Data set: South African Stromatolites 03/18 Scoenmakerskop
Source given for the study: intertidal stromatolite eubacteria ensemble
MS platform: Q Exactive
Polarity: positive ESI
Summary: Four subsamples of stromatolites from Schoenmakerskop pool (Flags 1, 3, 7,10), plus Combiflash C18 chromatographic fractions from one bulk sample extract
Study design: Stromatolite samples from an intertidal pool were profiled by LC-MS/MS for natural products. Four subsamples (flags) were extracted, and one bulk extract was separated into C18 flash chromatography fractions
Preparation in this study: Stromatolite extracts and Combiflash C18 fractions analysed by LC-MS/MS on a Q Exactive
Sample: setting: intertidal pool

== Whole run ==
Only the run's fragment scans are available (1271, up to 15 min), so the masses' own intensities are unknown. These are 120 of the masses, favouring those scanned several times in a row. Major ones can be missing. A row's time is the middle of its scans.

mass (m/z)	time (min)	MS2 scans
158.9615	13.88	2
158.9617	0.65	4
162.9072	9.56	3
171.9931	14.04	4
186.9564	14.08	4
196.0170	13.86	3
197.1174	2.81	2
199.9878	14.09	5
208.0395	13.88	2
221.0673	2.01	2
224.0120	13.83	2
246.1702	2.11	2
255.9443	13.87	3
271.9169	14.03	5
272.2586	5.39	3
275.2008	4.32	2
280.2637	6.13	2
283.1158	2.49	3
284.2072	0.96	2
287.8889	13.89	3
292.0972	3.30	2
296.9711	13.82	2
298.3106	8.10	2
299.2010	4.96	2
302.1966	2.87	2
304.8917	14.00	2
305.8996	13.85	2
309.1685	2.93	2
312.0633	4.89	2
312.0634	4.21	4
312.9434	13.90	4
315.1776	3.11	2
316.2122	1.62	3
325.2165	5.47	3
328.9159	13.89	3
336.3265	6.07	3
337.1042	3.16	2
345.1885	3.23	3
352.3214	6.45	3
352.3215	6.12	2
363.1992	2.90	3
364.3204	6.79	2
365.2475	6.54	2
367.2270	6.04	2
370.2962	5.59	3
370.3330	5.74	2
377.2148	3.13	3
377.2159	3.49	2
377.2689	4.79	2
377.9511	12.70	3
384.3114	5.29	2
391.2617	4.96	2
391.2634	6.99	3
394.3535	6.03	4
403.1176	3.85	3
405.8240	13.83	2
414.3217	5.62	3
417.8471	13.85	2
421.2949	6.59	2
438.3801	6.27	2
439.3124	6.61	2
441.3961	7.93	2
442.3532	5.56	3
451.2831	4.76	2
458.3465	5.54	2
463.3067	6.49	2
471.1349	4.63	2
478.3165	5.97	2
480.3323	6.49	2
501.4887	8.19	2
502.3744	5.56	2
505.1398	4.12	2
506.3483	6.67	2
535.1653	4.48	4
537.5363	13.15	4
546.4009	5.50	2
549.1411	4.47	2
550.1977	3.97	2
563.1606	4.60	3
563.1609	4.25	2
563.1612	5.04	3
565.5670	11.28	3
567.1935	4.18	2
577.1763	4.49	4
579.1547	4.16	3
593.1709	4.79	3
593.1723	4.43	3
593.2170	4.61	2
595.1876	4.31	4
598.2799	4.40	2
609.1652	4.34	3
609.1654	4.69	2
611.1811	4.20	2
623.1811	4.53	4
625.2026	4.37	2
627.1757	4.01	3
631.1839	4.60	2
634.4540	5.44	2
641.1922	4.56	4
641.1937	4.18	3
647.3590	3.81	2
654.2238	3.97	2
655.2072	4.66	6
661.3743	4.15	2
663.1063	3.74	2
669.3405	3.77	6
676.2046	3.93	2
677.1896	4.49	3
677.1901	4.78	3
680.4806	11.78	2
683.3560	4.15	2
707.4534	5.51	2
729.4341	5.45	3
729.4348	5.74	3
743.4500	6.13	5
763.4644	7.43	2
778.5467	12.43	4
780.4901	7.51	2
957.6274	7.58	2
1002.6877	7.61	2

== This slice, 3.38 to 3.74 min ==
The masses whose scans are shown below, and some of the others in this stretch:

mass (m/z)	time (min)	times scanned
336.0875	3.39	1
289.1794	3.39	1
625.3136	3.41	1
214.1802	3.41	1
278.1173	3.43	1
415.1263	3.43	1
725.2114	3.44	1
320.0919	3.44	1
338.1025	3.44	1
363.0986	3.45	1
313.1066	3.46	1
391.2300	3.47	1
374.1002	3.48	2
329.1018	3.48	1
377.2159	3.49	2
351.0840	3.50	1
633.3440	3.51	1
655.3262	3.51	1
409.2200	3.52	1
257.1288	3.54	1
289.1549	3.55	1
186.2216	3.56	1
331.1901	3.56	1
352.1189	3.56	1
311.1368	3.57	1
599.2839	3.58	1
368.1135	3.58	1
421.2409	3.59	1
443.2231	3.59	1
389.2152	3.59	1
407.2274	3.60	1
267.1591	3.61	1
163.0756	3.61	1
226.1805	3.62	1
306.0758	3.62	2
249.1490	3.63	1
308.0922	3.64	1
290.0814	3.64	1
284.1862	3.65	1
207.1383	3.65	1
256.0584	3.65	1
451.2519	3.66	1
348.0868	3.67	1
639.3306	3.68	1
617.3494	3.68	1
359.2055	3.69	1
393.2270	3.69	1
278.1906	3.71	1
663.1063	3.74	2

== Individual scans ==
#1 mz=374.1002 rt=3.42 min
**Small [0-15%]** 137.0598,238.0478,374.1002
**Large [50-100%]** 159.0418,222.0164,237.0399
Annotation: Best ion formula, uncertain: C20H17NNaO5+. Confidence 0.67.
Peak assignments:
  374.1002 precursor
  238.0478 C12H9NNaO3+
  237.0399 C12H8NNaO3+•
  159.0418 C8H8NaO2+
  137.0598 C8H9O2+

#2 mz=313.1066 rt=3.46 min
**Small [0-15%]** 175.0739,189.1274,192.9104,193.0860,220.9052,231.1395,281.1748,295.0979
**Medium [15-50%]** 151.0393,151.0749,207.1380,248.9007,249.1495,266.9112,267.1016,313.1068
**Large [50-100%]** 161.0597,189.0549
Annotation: Ion C18H17O5+, likely [M+H]+ of C18H16O5; structure open. Confidence 0.82.
Candidates for C18H16O5 [M+H]+, with the chance of each:
  Sappanone A Dimethyl Ether, COc1ccc2c(c1)OCC(=Cc1ccc(OC)c(O)c1)C2=O (0.32)
  other (0.68)
Peak assignments:
  313.1068 precursor
  295.0979 C18H15O4+ (H2O lost)
  267.1016 C17H15O3+ (CH2O2 lost)
  193.0860 C11H13O3+
  189.0549 C11H9O3+
  161.0597 C10H9O2+
  151.0749 C9H11O2+
  151.0393 C8H7O3+

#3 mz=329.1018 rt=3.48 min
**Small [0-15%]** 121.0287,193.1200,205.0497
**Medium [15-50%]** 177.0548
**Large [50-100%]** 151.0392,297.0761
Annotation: Best ion formula, uncertain: C18H17O6+. Confidence 0.90.
Peak assignments:
  297.0761 C17H13O5+ (CH4O lost)
  205.0497 C11H9O4+
  177.0548 C10H9O3+
  151.0392 C8H7O3+
  121.0287 C7H5O2+

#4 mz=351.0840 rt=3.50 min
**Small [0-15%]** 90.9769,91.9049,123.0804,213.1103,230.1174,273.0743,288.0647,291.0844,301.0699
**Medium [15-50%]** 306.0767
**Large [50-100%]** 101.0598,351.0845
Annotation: Best ion formula, uncertain: C18H16NaO6+. Confidence 0.70.
Peak assignments:
  351.0845 precursor
  101.0598 C5H9O2+

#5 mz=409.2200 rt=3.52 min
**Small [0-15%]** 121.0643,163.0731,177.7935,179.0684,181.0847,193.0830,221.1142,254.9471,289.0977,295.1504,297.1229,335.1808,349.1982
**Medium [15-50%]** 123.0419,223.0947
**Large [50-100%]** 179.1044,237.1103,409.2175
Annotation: Ranked ion formulas (unconfirmed): C20H34NaO7+ 0.59. If right, neutral C20H34O7, [M+Na]+. Assuming C20H34NaO7+: fragments: 349.1982 C18H30NaO5+, 237.1103 C11H18NaO4+, 223.0947 C10H16NaO4+, 221.1142 C11H18NaO3+, 193.0830 C9H14NaO3+, 181.0847 C8H14NaO3+, 179.1044 C9H16NaO2+, 179.0684 C8H12NaO3+, 163.0731 C8H12NaO2+, 123.0419 C5H8NaO2+, 121.0643 C8H9O+.

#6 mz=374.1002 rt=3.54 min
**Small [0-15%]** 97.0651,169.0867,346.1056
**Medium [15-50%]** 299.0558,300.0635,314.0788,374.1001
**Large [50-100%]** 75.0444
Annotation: Best ion formula, uncertain: C20H17NNaO5+. This ion alone may not settle the call. Confidence 0.57.
Peak assignments:
  374.1001 precursor
  346.1056 C19H17NNaO4+ (CO lost)
  314.0788 C18H13NNaO3+ (C2H4O2 lost)
  300.0635 C17H11NNaO3+ (C3H6O2 lost)
  299.0558 C17H10NNaO3+•
  75.0444 C3H7O2+

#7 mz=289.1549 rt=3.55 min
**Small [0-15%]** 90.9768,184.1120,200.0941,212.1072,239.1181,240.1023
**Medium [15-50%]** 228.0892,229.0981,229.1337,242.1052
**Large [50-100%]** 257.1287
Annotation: Ion C16H21N2O3+, likely [M+H]+ of C16H20N2O3; structure open. Confidence 0.90.
Peak assignments:
  257.1287 C15H17N2O2+ (CH4O lost)
  242.1052 C14H14N2O2+•
  240.1023 C15H14NO2+
  239.1181 C15H15N2O+
  229.1337 C14H17N2O+ (C2H4O2 lost)
  229.0981 C13H13N2O2+ (C3H8O lost)
  228.0892 C13H12N2O2+•
  212.1072 C14H14NO+ (C2H7NO2 lost)

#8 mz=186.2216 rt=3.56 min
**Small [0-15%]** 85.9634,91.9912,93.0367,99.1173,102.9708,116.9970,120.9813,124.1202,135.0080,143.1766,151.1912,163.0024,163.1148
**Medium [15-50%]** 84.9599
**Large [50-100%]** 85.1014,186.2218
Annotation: Composition C12H28N+; not identified further. Confidence 0.99. Likely class: Organonitrogen compounds.
Peak assignments:
  186.2218 precursor
  99.1173 C7H15+ (C5H13N lost)
  85.1014 C6H13+

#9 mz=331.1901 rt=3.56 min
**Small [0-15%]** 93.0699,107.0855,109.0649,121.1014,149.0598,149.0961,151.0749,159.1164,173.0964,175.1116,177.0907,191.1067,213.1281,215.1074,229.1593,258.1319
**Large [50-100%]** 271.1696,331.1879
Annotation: Ranked ion formulas (unconfirmed): C20H27O4+ 0.82. Assuming C20H27O4+: assigned ions: 271.1696 C18H23O2+, 229.1593 C16H21O+, 215.1074 C14H15O2+, 213.1281 C15H17O+, 191.1067 C12H15O2+, 177.0907 C11H13O2+, 175.1116 C12H15O+, 173.0964 C12H13O+, 159.1164 C12H15+, 151.0749 C9H11O2+, 149.0961 C10H13O+, 149.0598 C9H9O2+, 121.1014 C9H13+, 109.0649 C7H9O+, 107.0855 C8H11+, 93.0699 C7H9+. Losses from the precursor: C2H4O2 to 271.1696.

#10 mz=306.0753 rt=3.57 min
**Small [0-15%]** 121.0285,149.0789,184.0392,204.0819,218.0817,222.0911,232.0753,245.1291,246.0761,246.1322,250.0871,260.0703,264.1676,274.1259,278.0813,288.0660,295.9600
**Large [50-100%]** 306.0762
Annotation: Best ion formula, uncertain: C18H12NO4+. A better scan would help confirm this. Confidence 0.71.
Candidates for C18H11NO4 [M+H]+, with the chance of each:
  Phenanthroviridin, Cc1cc(O)c2c3c(ncc2c1)C(=O)c1c(O)cccc1C3=O (0.09)
  5,8-dihydroxy-6-(1H-indol-3-yl)naphthalene-1,4-dione, O=C1C=CC(=O)c2c(O)c(-c3c[nH]c4ccccc34)cc(O)c21 (0.06)
  other (0.85)
Peak assignments:
  306.0762 precursor
  288.0660 C18H10NO3+ (H2O lost)
  278.0813 C17H12NO3+ (CO lost)
  260.0703 C17H10NO2+ (CH2O2 lost)
  250.0871 C16H12NO2+ (C2O2 lost)
  232.0753 C16H10NO+ (C2H2O3 lost)
  222.0911 C15H12NO+ (C3O3 lost)
  204.0819 C15H10N+
  184.0392 C11H6NO2+
  121.0285 C7H5O2+

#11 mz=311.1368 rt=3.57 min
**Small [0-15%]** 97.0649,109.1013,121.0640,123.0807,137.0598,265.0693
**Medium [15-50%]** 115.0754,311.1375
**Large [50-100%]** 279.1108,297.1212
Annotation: Elutes with scan 7, and together they fit one molecule, C16H20N2O3, as [M+H]+ there and [M+Na]+ here. The ion is then C16H20N2NaO3+.
Peak assignments:
  311.1375 precursor
  297.1212 C15H18N2NaO3+ (CH2 lost)
  279.1108 C15H16N2NaO2+ (CH4O lost)
  137.0598 C8H9O2+
  123.0807 C8H11O+
  115.0754 C6H11O2+
  97.0649 C6H9O+

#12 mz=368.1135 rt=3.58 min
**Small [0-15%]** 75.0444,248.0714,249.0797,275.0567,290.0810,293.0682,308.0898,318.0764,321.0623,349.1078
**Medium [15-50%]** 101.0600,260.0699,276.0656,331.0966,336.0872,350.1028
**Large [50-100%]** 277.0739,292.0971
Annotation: Ion C20H18NO6+, likely [M+H]+ of C20H17NO6; structure open. Confidence 0.74.
Peak assignments:
  350.1028 C20H16NO5+ (H2O lost)
  336.0872 C19H14NO5+ (CH4O lost)
  321.0623 C18H11NO5+•
  318.0764 C19H12NO4+
  292.0971 C18H14NO3+ (C2H4O3 lost)
  290.0810 C18H12NO3+ (C2H6O3 lost)
  277.0739 C17H11NO3+•
  276.0656 C17H10NO3+ (C3H8O3 lost)
  260.0699 C17H10NO2+
  249.0797 C16H11NO2+•
  248.0714 C16H10NO2+
  101.0600 C5H9O2+
  75.0444 C3H7O2+

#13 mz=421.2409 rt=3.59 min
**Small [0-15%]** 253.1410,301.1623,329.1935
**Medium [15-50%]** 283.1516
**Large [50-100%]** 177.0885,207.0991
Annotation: Likely COCOCN(COC)c1nc(N(COC)COC)nc(N(COC)COC)n1 (C16H32N6O7, [M+H]+). Confidence 0.76. Likely class: Organonitrogen compounds.
Candidates for C16H32N6O7 [M+H]+, with the chance of each:
  COCOCN(COC)c1nc(N(COC)COC)nc(N(COC)COC)n1 (0.76)
  other (0.24)
Peak assignments:
  329.1935 C13H25N6O4+ (C3H8O3 lost)
  301.1623 C11H21N6O4+
  207.0991 C8H11N6O+
  177.0885 C7H9N6+

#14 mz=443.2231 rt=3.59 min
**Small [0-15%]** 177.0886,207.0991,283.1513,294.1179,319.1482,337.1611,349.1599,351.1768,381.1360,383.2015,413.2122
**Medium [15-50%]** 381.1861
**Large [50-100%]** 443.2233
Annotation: Comes out with scan 13, and the two masses fit one molecule, C16H32N6O7, as [M+H]+ there and [M+Na]+ here. [M+Na]+ of C16H32N6O7; a weak lead is COCOCN(COC)c1nc(N(COC)COC)nc(N(COC)COC)n1 or something close to it. Confidence 0.51. Likely class: Organonitrogen compounds.
Candidates for C16H32N6O7 [M+Na]+, with the chance of each:
  COCOCN(COC)c1nc(N(COC)COC)nc(N(COC)COC)n1 (0.27)
  COCN(COC)c1nc(N(COC)COC)nc(N(COC)COCCO)n1 (in silico) (0.12)
  other (0.61)
Peak assignments:
  443.2233 precursor
  413.2122 C15H30N6NaO6+ (CH2O lost)
  383.2015 C14H28N6NaO5+ (C2H4O2 lost)
  381.1861 C14H26N6NaO5+ (C2H6O2 lost)
  319.1482 C11H24N2NaO7+
  294.1179 C10H17N5NaO4+

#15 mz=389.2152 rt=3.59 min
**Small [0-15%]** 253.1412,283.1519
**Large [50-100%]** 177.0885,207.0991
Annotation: Ion C15H29N6O6+, likely [M+H]+ of C15H28N6O6; structure open. Confidence 0.88.
Candidates for C15H28N6O6 [M+H]+, with the chance of each:
  COCN(COC)c1nc(N(COC)COC)nc(N2COC(C)OC2)n1 (0.10)
  COCN(COC)c1nc(N(COC)COC)nc(N(COC)C(C)=O)n1 (in silico) (0.03)
  other (0.87)
Peak assignments:
  283.1519 C11H19N6O3+
  253.1412 C10H17N6O2+
  207.0991 C8H11N6O+
  177.0885 C7H9N6+

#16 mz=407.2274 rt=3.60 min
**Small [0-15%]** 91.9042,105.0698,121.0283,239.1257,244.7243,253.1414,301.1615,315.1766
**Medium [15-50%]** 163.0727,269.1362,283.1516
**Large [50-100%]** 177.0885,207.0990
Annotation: Ion C15H31N6O7+, likely [M+H]+ of C15H30N6O7; structure open. Confidence 0.75.
Candidates for C15H30N6O7 [M+H]+, with the chance of each:
  COCOCN(COC)c1nc(N(CO)COC)nc(N(COC)COC)n1 (0.49)
  other (0.51)
Peak assignments:
  315.1766 C12H23N6O4+ (C3H8O3 lost)
  301.1615 C11H21N6O4+
  253.1414 C12H19N3O3+•
  207.0990 C8H11N6O+
  177.0885 C7H9N6+
  163.0727 C6H7N6+
  121.0283 C7H5O2+

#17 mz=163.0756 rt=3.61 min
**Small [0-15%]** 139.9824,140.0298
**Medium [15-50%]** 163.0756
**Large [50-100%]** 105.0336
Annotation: Composition C10H11O2+; not identified further. Confidence 1.00.
Peak assignments:
  163.0756 precursor
  105.0336 C7H5O+ (C3H6O lost)

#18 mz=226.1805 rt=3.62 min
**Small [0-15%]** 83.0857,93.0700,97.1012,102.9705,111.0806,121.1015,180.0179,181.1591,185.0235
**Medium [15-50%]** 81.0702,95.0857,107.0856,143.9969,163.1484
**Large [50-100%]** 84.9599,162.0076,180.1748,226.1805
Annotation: Best ion formula, uncertain: C13H24NO2+.

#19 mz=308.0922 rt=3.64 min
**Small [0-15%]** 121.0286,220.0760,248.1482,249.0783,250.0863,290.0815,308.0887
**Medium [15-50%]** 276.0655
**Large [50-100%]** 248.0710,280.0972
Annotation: Composition C18H14NO4+; not identified further. Confidence 1.00.
Peak assignments:
  308.0887 precursor
  290.0815 C18H12NO3+ (H2O lost)
  280.0972 C17H14NO3+ (CO lost)
  276.0655 C17H10NO3+ (CH4O lost)
  250.0863 C16H12NO2+ (C2H2O2 lost)
  248.0710 C16H10NO2+ (C2H4O2 lost)
  220.0760 C15H10NO+ (C3H4O3 lost)

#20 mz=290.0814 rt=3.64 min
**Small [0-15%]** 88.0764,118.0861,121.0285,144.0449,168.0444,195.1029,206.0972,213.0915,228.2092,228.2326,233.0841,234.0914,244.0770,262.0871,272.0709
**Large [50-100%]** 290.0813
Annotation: Composition C18H12NO3+; not identified further. Confidence 1.00.
Peak assignments:
  290.0813 precursor
  272.0709 C18H10NO2+ (H2O lost)
  262.0871 C17H12NO2+ (CO lost)
  244.0770 C17H10NO+ (CH2O2 lost)
  234.0914 C16H12NO+ (C2O2 lost)
  206.0972 C15H12N+ (C3O3 lost)
  168.0444 C11H6NO+
  144.0449 C9H6NO+
  121.0285 C7H5O2+

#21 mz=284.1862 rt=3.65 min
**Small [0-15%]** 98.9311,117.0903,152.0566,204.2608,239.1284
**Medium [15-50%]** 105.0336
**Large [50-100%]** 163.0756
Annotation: Best ion formula, uncertain: C15H26NO4+. Much of the strong signal is not assigned to this ion.

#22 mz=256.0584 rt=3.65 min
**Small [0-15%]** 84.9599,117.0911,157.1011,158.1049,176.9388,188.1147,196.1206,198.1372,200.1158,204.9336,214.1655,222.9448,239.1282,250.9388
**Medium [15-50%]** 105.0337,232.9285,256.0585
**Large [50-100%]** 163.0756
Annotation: Best ion formula, uncertain: C12H11NNaO4+. Confidence 0.51.
Peak assignments:
  256.0585 precursor
  163.0756 C10H11O2+ (C2NNaO2 lost)
  105.0337 C7H5O+

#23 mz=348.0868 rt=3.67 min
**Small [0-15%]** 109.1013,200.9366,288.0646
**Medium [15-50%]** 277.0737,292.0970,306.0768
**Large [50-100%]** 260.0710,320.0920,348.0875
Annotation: Best ion formula, uncertain: C20H14NO5+. Confidence 0.57.
Peak assignments:
  348.0875 precursor
  320.0920 C19H14NO4+ (CO lost)
  306.0768 C18H12NO4+ (C2H2O lost)
  292.0970 C18H14NO3+ (C2O2 lost)
  277.0737 C17H11NO3+•
  260.0710 C17H10NO2+ (C3H4O3 lost)

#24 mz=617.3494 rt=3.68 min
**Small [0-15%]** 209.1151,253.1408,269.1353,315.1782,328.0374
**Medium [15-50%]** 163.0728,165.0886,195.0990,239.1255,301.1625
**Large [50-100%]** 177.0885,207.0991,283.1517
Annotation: Best ion formula, uncertain: C23H45N12O8+. Confidence 0.60.
Candidates for C23H44N12O8 [M+H]+, with the chance of each:
  COCN(COC)c1nc(NCNc2nc(N(COC)COC)nc(N(COC)COC)n2)nc(N(COC)COC)n1 (0.21)
  other (0.79)
Peak assignments:
  283.1517 C11H19N6O3+
  253.1408 C10H17N6O2+
  239.1255 C9H15N6O2+
  207.0991 C8H11N6O+
  195.0990 C7H11N6O+
  177.0885 C7H9N6+
  165.0886 C6H9N6+
  163.0728 C6H7N6+

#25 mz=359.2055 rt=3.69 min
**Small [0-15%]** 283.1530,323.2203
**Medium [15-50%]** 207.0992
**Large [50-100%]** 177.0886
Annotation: Composition C14H27N6O5+; not identified further. Confidence 0.97. Likely class: Organonitrogen compounds.
Peak assignments:
  177.0886 C7H9N6+

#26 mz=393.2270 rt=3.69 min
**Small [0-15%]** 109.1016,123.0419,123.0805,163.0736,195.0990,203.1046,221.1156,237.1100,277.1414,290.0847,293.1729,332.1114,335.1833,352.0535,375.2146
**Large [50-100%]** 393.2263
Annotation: Fragments with one fitting formula: 123.0805 C8H11O+, 109.1016 C8H13+.

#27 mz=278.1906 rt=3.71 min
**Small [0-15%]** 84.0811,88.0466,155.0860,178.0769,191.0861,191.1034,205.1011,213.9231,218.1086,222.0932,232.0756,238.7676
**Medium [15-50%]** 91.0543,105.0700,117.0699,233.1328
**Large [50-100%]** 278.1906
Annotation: Composition C20H24N+; not identified further. Confidence 1.00. Likely class: Dibenzocycloheptenes.
Peak assignments:
  278.1906 precursor
  233.1328 C18H17+ (C2H7N lost)
  218.1086 C17H14+•
  205.1011 C16H13+ (C4H11N lost)
  191.0861 C15H11+ (C5H13N lost)
  155.0860 C12H11+
  117.0699 C9H9+
  105.0700 C8H9+
  91.0543 C7H7+
  84.0811 C5H10N+

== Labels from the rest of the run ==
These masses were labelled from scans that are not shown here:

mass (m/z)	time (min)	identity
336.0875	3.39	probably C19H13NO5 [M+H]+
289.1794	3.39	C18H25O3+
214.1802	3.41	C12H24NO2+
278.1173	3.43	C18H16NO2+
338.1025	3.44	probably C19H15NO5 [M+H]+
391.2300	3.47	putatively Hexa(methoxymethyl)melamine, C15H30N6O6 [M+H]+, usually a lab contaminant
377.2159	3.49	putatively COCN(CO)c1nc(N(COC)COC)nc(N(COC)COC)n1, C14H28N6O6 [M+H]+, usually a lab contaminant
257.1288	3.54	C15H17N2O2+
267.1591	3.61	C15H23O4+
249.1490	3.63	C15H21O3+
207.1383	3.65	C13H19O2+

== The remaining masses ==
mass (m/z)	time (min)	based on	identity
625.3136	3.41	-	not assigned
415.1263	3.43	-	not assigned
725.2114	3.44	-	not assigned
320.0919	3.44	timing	probably [M+H-H2O]+ of the molecule that gives 338.1025 (C19H15NO5)
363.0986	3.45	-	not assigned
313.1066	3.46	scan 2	probably C18H16O5 [M+H]+
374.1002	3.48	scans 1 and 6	tentatively C20H17NNaO5+
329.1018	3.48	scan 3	tentatively C18H17O6+
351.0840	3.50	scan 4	tentatively C18H16NaO6+
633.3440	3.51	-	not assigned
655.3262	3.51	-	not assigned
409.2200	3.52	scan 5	not assigned
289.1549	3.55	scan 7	probably C16H20N2O3 [M+H]+
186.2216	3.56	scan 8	C12H28N+
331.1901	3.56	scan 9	not assigned
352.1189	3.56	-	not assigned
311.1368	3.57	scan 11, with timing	probably [M+Na]+ of the molecule that gives 289.1549 (C16H20N2O3)
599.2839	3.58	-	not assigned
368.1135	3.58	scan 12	probably C20H17NO6 [M+H]+
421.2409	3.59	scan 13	likely COCOCN(COC)c1nc(N(COC)COC)nc(N(COC)COC)n1, C16H32N6O7 [M+H]+, usually a lab contaminant
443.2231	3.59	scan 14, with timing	probably [M+Na]+ of the molecule that gives 421.2409 (likely COCOCN(COC)c1nc(N(COC)COC)nc(N(COC)COC)n1), usually a lab contaminant
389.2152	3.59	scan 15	probably C15H28N6O6 [M+H]+
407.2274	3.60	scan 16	probably C15H30N6O7 [M+H]+
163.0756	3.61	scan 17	C10H11O2+
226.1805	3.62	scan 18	tentatively C13H24NO2+
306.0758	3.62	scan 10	tentatively C18H12NO4+
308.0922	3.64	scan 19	C18H14NO4+
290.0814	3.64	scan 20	C18H12NO3+
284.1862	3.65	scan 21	tentatively C15H26NO4+ (the spectrum may be mixed)
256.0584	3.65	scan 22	tentatively C12H11NNaO4+
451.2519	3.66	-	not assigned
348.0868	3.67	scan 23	tentatively C20H14NO5+
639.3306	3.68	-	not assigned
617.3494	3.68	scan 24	tentatively C23H45N12O8+
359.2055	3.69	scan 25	C14H27N6O5+
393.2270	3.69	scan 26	not assigned
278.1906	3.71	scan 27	C20H24N+
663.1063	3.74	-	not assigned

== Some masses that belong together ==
- At 3.44 min, 2 masses probably come from one molecule, C19H15NO5: 338.1025 [M+H]+ and 320.0919 [M+H-H2O]+.
- At 3.55 min, 2 masses probably come from one molecule, C16H20N2O3: 289.1549 [M+H]+ and 311.1368 [M+Na]+.
- At 3.59 min, 2 masses probably come from one molecule, likely COCOCN(COC)c1nc(N(COC)COC)nc(N(COC)COC)n1 (C16H32N6O7), usually a lab contaminant: 421.2409 [M+H]+ and 443.2231 [M+Na]+.